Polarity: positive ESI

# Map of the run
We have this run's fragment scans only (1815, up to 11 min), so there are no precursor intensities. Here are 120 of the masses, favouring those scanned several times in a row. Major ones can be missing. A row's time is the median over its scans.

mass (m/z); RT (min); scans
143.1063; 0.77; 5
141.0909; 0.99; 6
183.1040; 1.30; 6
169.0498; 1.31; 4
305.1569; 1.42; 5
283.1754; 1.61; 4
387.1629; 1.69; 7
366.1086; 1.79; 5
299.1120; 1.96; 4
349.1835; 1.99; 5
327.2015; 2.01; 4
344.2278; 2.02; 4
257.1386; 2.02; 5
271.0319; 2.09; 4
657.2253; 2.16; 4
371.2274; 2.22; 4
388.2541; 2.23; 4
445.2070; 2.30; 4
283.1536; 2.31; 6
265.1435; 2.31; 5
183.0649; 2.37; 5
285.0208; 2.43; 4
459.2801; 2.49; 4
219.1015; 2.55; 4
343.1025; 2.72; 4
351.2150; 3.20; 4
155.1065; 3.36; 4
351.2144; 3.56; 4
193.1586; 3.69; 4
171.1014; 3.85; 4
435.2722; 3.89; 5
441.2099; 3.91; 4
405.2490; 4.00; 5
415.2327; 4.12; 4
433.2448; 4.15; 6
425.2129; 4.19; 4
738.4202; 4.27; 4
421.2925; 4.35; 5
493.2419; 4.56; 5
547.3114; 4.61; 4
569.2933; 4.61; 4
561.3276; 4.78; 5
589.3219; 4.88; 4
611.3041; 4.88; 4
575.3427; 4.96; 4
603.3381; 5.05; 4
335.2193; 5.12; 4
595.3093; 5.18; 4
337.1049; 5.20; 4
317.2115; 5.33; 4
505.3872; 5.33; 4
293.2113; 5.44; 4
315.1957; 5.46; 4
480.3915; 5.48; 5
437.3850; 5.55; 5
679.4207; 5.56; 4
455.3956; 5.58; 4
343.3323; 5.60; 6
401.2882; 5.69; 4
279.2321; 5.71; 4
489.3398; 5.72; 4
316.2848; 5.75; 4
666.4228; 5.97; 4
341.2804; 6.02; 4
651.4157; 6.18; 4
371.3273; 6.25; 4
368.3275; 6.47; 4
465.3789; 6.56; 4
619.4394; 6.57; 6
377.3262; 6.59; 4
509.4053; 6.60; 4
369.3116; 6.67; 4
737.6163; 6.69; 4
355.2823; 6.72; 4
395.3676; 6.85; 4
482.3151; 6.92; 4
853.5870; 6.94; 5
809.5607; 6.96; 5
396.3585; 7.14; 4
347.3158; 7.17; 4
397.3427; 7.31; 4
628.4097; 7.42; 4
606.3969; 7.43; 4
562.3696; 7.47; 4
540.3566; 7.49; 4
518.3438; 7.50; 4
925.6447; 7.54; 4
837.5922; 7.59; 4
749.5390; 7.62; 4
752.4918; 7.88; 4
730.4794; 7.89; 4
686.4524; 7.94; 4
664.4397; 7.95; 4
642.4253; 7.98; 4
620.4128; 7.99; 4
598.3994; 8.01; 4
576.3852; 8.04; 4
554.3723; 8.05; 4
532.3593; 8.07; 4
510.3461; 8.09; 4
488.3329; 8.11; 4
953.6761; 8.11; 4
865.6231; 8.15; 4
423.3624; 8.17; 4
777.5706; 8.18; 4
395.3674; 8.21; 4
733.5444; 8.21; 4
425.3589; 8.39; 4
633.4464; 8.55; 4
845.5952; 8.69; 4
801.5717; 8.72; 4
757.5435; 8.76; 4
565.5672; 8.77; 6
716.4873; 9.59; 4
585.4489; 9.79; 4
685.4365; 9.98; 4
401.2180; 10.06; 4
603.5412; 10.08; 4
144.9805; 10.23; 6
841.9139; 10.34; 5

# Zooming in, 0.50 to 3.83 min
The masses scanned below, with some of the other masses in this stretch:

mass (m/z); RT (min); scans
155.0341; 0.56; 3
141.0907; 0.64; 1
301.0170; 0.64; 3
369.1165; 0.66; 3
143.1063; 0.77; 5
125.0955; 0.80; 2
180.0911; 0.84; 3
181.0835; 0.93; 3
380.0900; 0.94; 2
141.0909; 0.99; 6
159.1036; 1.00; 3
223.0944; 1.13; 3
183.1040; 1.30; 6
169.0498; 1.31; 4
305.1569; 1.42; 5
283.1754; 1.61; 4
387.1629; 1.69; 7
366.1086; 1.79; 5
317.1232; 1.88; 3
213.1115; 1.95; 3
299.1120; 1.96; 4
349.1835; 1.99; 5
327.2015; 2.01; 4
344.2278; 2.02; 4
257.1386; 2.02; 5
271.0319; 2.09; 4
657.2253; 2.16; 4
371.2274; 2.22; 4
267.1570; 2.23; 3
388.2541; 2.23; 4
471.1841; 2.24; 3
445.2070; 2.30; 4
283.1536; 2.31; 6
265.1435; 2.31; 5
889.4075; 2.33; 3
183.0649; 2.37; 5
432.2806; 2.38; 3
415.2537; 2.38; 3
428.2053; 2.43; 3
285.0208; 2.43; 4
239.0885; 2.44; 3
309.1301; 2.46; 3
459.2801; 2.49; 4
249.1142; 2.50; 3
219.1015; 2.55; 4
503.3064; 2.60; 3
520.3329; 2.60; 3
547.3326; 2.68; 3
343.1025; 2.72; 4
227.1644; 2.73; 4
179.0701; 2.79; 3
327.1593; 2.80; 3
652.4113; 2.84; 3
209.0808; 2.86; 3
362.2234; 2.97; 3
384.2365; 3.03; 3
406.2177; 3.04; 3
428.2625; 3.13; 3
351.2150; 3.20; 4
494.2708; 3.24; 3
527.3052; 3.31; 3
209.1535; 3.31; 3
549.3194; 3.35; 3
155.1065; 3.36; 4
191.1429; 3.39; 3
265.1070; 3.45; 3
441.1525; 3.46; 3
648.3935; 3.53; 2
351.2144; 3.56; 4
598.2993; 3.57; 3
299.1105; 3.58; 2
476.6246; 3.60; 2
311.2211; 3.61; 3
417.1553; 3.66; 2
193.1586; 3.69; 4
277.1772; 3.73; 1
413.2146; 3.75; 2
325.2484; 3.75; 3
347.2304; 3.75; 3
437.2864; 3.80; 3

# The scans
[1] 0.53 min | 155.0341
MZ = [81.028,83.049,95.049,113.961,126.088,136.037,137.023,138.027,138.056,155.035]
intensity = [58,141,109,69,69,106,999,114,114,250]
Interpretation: Likely formula C7H6O4 ([M+H]+, ion C7H7O4+). A better scan would help confirm this.
Peaks:
  137.023 = C7H5O3+ loss of H2O
  83.049 = C5H7O+ loss of C2O3

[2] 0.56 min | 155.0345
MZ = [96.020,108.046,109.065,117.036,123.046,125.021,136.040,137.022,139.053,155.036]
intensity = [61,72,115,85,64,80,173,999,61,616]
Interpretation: Formula candidates: C7H7O4+ 0.67. If right, neutral C7H6O4, [M+H]+.

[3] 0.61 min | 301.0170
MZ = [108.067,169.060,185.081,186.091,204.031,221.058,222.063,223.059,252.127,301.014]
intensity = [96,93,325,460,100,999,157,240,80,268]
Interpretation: Neutral losses: SO3 to 221.058.

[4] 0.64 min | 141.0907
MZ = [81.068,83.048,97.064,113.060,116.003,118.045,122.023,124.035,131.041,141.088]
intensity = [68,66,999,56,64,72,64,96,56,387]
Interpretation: The ion is C8H13O2+. A better scan would help confirm this.
Peaks:
  113.060 = C6H9O2+ loss of C2H4
  97.064 = C6H9O+ loss of C2H4O
  83.048 = C5H7O+ loss of C3H6O

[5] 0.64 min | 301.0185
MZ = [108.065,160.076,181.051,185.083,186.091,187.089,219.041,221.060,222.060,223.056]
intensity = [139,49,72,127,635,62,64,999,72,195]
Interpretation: Neutral losses: SO3 to 221.060.

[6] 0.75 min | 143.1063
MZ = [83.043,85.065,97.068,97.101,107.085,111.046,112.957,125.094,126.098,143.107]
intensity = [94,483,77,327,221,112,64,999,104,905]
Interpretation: The ion is C8H15O2+. A better scan would help confirm this.

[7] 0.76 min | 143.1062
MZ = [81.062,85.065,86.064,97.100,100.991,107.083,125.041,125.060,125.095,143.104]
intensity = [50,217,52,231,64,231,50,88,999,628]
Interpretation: Neutral losses: H2O to 125.095, CH2O2 to 97.100. Low-mass fragments fit 85.065 C5H9O+. Formula candidates: C8H15O2+ 0.41.

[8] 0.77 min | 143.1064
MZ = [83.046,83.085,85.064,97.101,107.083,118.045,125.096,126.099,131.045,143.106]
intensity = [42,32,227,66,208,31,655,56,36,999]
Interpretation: Likely formula C8H14O2 ([M+H]+, ion C8H15O2+). A better scan would help confirm this.
Peaks:
  143.106 = C8H15O2+ (precursor)
  125.096 = C8H13O+ loss of H2O
  97.101 = C7H13+ loss of CH2O2
  85.064 = C5H9O+ loss of C3H6O
  83.085 = C6H11+ loss of C2H4O2
Possible structures for C8H14O2 [M+H]+ (probability):
  0.07 CCCC1CCCC(=O)O1
  0.03 gamma-Octanolactone, CCCCC1CCC(=O)O1
  0.03 4-hydroxy-6-methylhept-3-en-2-one, CC(=O)C=C(O)CC(C)C
  0.87 none of these

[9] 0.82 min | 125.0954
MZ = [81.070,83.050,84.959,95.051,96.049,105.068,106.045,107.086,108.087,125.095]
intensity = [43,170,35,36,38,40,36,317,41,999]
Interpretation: Elutes with scan 8, and together they fit one molecule, C8H14O2, as [M+H]+ there and [M+H-H2O]+ here. That would make the ion C8H13O+.
Peaks:
  125.095 = C8H13O+ (precursor)
  107.086 = C8H11+ loss of H2O
  83.050 = C5H7O+ loss of C3H6
  81.070 = C6H9+ loss of C2H4O
Possible structures for C8H12O [M+H]+ (probability):
  0.10 3,6-dimethylcyclohex-3-en-1-one, CC1=CCC(C)C(=O)C1
  0.03 4,6-dimethylcyclohex-3-en-1-one, CC1=CCC(=O)C(C)C1
  0.87 none of these

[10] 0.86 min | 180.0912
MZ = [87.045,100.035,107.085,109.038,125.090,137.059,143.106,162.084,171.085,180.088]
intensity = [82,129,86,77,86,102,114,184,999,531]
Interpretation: No annotation.

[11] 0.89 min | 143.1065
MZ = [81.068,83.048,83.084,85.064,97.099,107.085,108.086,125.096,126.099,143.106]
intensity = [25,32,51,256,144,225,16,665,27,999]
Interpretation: Likely formula C8H14O2 ([M+H]+, ion C8H15O2+). A better scan would help confirm this.
Peaks:
  143.106 = C8H15O2+ (precursor)
  125.096 = C8H13O+ loss of H2O
  107.085 = C8H11+ loss of 2 H2O
  85.064 = C5H9O+ loss of C3H6O
  83.048 = C5H7O+ loss of C3H8O
Possible structures for C8H14O2 [M+H]+ (probability):
  0.09 gamma-Octanolactone, CCCCC1CCC(=O)O1
  0.04 3,6-Octanedione, CCC(=O)CCC(=O)CC
  0.03 6-methylheptane-2,5-dione, CC(=O)CCC(=O)C(C)C
  0.03 3-methylheptane-2,6-dione, CC(=O)CCC(C)C(C)=O
  0.03 2,5-Octanedione, CCCC(=O)CCC(C)=O
  0.78 none of these

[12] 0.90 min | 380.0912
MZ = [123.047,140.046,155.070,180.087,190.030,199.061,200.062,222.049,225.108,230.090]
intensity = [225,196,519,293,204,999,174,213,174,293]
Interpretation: Low-mass fragments fit 155.070 C8H11O3+.

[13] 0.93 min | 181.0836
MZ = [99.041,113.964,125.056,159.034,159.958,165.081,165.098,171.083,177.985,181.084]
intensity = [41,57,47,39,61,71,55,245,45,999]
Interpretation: Best ion formula, uncertain: C8H14NaO3+. A better scan would help confirm this.

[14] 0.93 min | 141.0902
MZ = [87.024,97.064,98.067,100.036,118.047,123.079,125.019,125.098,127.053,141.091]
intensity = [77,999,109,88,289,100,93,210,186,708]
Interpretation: Likely formula C8H12O2 ([M+H]+, ion C8H13O2+).
Peaks:
  141.091 = C8H13O2+ (precursor)
  97.064 = C6H9O+ loss of C2H4O

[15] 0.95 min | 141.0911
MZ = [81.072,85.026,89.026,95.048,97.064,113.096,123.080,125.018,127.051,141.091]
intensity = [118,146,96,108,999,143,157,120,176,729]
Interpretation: The ion is C8H13O2+. A better scan would help confirm this.
Peaks:
  141.091 = C8H13O2+ (precursor)
  123.080 = C8H11O+ loss of H2O
  113.096 = C7H13O+ loss of CO
  97.064 = C6H9O+ loss of C2H4O
  95.048 = C6H7O+ loss of C2H6O

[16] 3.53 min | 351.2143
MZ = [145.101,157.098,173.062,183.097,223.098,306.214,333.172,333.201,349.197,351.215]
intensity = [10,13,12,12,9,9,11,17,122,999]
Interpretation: Best ion formula, uncertain: C18H32NaO5+.

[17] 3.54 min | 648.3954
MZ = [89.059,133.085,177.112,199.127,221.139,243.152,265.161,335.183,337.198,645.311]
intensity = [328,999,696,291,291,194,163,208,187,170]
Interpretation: Best ion formula, uncertain: C32H58NO12+. A better scan would help confirm this.
Peaks:
  337.198 = C19H29O5+
  335.183 = C19H27O5+
  177.112 = C8H17O4+
  133.085 = C6H13O3+
  89.059 = C4H9O2+

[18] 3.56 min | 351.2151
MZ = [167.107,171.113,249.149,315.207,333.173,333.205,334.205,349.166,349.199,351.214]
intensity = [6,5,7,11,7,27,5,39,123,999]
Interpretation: Best ion formula, uncertain: C20H31O5+. A better scan would help confirm this.

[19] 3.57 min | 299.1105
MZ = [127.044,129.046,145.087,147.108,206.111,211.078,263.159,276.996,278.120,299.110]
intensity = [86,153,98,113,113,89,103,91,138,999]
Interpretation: Best ion formula, uncertain: C12H20NaO7+. A better scan would help confirm this.

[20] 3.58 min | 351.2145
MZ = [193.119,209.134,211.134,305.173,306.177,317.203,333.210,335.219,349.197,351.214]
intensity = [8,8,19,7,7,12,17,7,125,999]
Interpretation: Best ion formula, uncertain: C20H31O5+. A better scan would help confirm this.

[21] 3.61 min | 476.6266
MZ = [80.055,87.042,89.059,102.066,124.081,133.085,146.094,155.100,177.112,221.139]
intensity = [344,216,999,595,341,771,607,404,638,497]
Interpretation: Low-mass fragments fit 133.085 C6H13O3+, 102.066 C3H8N3O+, 89.059 C4H9O2+.

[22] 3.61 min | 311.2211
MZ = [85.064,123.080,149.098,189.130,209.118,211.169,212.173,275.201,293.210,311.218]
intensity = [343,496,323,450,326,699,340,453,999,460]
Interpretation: Best ion formula, uncertain: C18H31O4+.

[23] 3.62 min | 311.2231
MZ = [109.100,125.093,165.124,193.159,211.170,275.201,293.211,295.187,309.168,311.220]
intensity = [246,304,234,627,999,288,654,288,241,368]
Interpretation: The ion is C18H31O4+. A better scan would help confirm this.

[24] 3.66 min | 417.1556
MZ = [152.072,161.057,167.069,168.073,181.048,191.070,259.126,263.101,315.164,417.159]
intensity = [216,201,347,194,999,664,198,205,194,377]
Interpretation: Best ion formula, uncertain: C22H25O8+. A better scan would help confirm this.

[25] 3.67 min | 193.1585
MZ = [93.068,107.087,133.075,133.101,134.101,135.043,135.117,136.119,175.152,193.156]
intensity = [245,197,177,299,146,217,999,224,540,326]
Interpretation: The ion is C13H21O+. A better scan would help confirm this.

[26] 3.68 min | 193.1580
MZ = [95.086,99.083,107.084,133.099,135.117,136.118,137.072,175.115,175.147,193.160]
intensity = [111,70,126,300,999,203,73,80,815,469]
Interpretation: The ion is C13H21O+.

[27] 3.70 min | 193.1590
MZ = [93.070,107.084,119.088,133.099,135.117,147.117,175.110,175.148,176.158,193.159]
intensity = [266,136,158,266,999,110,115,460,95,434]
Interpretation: Likely formula C13H20O ([M+H]+, ion C13H21O+). A better scan would help confirm this.
Peaks:
  193.159 = C13H21O+ (precursor)
  175.148 = C13H19+ loss of H2O
  147.117 = C11H15+ loss of C2H6O
  135.117 = C10H15+ loss of C3H6O
  107.084 = C8H11+ loss of C5H10O
  93.070 = C7H9+
Possible structures for C13H20O [M+H]+ (probability):
  0.08 1-(3-methyl-6-prop-1-en-2-ylcyclohex-2-en-1-yl)propan-2-one, C=C(C)C1CCC(C)=CC1CC(C)=O
  0.07 CC(=O)CCC1=C(C)C=CCC1(C)C
  0.85 none of these

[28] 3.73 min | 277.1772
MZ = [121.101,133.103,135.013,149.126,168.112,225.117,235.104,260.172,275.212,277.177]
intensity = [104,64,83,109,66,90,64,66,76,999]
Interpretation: Best ion formula, uncertain: C15H26NaO3+. A better scan would help confirm this.

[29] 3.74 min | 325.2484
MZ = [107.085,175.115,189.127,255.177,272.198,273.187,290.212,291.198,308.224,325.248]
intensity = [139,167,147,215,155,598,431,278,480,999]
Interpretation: Best ion formula, uncertain: C18H33N2O3+.

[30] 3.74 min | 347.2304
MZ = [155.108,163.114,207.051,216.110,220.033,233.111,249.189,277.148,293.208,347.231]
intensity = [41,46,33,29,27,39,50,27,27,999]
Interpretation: Best ion formula, uncertain: C18H32N2NaO3+. This ion alone may not settle the call.

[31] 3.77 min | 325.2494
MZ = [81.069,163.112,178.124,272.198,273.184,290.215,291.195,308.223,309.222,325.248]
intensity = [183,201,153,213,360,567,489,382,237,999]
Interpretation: The ion is C18H33N2O3+. A better scan would help confirm this.

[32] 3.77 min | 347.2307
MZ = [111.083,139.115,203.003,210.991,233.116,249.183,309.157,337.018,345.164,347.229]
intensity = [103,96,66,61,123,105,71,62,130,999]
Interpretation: Best ion formula, uncertain: C18H32N2NaO3+. This ion alone may not settle the call.

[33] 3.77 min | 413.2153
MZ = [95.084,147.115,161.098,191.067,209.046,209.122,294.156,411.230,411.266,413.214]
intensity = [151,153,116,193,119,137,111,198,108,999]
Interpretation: Best ion formula, uncertain: C21H33O8+. A better scan would help confirm this.

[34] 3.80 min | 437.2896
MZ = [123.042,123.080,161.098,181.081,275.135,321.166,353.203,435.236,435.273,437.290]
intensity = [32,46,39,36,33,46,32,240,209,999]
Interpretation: Best ion formula, uncertain: C25H41O6+. A better scan would help confirm this.

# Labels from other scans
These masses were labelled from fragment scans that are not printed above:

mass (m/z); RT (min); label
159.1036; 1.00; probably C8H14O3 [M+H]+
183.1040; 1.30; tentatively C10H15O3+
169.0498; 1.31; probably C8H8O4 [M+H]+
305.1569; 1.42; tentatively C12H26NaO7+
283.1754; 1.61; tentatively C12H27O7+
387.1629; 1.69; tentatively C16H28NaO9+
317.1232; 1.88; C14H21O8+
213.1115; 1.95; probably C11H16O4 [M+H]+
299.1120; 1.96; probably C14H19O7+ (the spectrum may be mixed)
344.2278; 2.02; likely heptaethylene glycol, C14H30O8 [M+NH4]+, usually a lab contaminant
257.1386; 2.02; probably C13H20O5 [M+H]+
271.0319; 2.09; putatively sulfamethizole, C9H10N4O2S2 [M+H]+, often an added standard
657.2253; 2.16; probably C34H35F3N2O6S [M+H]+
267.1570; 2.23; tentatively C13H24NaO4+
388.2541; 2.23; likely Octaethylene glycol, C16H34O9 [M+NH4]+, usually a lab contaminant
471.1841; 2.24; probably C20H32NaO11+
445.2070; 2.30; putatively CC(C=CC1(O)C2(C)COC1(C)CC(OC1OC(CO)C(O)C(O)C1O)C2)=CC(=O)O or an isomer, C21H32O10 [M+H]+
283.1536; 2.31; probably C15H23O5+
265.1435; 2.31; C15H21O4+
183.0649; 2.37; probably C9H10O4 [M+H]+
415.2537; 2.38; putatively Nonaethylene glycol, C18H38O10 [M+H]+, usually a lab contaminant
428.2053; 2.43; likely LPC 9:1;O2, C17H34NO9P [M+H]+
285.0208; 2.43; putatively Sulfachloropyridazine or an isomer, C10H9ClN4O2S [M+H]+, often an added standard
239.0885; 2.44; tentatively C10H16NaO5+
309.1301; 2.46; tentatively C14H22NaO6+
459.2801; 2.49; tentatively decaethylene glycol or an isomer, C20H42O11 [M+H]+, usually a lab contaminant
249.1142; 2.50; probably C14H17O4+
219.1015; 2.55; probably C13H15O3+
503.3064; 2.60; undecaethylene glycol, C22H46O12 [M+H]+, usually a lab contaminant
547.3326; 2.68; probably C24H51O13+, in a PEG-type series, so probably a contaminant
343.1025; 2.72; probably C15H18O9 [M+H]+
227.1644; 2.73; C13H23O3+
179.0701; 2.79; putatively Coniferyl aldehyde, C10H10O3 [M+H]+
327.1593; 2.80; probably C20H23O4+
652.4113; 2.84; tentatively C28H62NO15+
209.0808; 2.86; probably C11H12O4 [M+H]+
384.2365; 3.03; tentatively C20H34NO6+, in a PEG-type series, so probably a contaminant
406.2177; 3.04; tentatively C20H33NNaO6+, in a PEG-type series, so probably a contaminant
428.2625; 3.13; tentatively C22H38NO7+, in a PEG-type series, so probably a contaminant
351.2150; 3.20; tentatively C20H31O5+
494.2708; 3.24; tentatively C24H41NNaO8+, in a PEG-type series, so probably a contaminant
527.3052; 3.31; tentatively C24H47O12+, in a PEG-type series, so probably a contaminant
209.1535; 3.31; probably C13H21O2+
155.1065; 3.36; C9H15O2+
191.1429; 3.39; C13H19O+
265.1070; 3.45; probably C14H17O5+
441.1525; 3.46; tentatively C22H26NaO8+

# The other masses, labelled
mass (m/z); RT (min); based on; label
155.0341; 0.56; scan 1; probably C7H6O4 [M+H]+
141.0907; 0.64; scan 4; probably C8H13O2+
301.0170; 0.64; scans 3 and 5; not assigned
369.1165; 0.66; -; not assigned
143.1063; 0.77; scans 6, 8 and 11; probably C8H14O2 [M+H]+
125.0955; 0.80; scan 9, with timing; probably [M+H-H2O]+ of the molecule that gives 143.1063 (C8H14O2)
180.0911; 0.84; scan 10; not assigned
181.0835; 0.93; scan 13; tentatively C8H14NaO3+
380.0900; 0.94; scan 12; not assigned
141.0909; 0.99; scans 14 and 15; probably C8H12O2 [M+H]+
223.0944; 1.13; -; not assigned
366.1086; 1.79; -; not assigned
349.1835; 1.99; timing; probably [M+Na]+ of the molecule that gives 344.2278 (likely heptaethylene glycol), usually a lab contaminant
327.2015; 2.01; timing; probably [M+H]+ of the molecule that gives 344.2278 (likely heptaethylene glycol), usually a lab contaminant
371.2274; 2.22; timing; probably [M+H]+ of the molecule that gives 388.2541 (likely Octaethylene glycol), usually a lab contaminant
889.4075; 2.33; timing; probably [2M+H]+ of the molecule that gives 445.2070 (C21H32O10)
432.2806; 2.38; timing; probably [M+NH4]+ of the molecule that gives 415.2537 (putatively Nonaethylene glycol), usually a lab contaminant
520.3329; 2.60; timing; probably [M+NH4]+ of the molecule that gives 503.3064 (undecaethylene glycol), usually a lab contaminant
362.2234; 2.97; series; likely an ethoxylated polymer, one of a series 44.026 Da apart in neutral mass
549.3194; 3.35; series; likely an ethoxylated polymer, one of a series 44.026 Da apart in neutral mass
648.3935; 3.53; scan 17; tentatively C32H58NO12+, in a PEG-type series, so probably a contaminant
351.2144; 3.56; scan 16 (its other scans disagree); tentatively C18H32NaO5+
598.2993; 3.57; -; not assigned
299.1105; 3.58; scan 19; tentatively C12H20NaO7+
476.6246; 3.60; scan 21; not assigned
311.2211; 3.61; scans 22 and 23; tentatively C18H31O4+
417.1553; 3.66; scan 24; tentatively C22H25O8+
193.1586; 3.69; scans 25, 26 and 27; probably C13H20O [M+H]+
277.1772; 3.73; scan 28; tentatively C15H26NaO3+
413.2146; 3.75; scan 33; tentatively C21H33O8+
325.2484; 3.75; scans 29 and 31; tentatively C18H33N2O3+
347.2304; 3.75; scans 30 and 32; tentatively C18H32N2NaO3+
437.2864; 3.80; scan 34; tentatively C25H41O6+

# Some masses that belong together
- At 0.77 min, 2 masses probably come from one molecule, C8H14O2: 143.1063 [M+H]+ and 125.0955 [M+H-H2O]+.
- At 2.02 min, 3 masses probably come from one molecule, likely heptaethylene glycol (C14H30O8), usually a lab contaminant: 344.2278 [M+NH4]+, 327.2015 [M+H]+ and 349.1835 [M+Na]+.
- At 2.23 min, 2 masses probably come from one molecule, likely Octaethylene glycol (C16H34O9), usually a lab contaminant: 388.2541 [M+NH4]+ and 371.2274 [M+H]+.
- At 2.30 min, 2 masses probably come from one molecule, putatively CC(C=CC1(O)C2(C)COC1(C)CC(OC1OC(CO)C(O)C(O)C1O)C2)=CC(=O)O or an isomer (C21H32O10): 445.2070 [M+H]+ and 889.4075 [2M+H]+.
- At 2.38 min, 2 masses probably come from one molecule, putatively Nonaethylene glycol (C18H38O10), usually a lab contaminant: 415.2537 [M+H]+ and 432.2806 [M+NH4]+.
- At 2.60 min, 2 masses probably come from one molecule, undecaethylene glycol (C22H46O12), usually a lab contaminant: 503.3064 [M+H]+ and 520.3329 [M+NH4]+.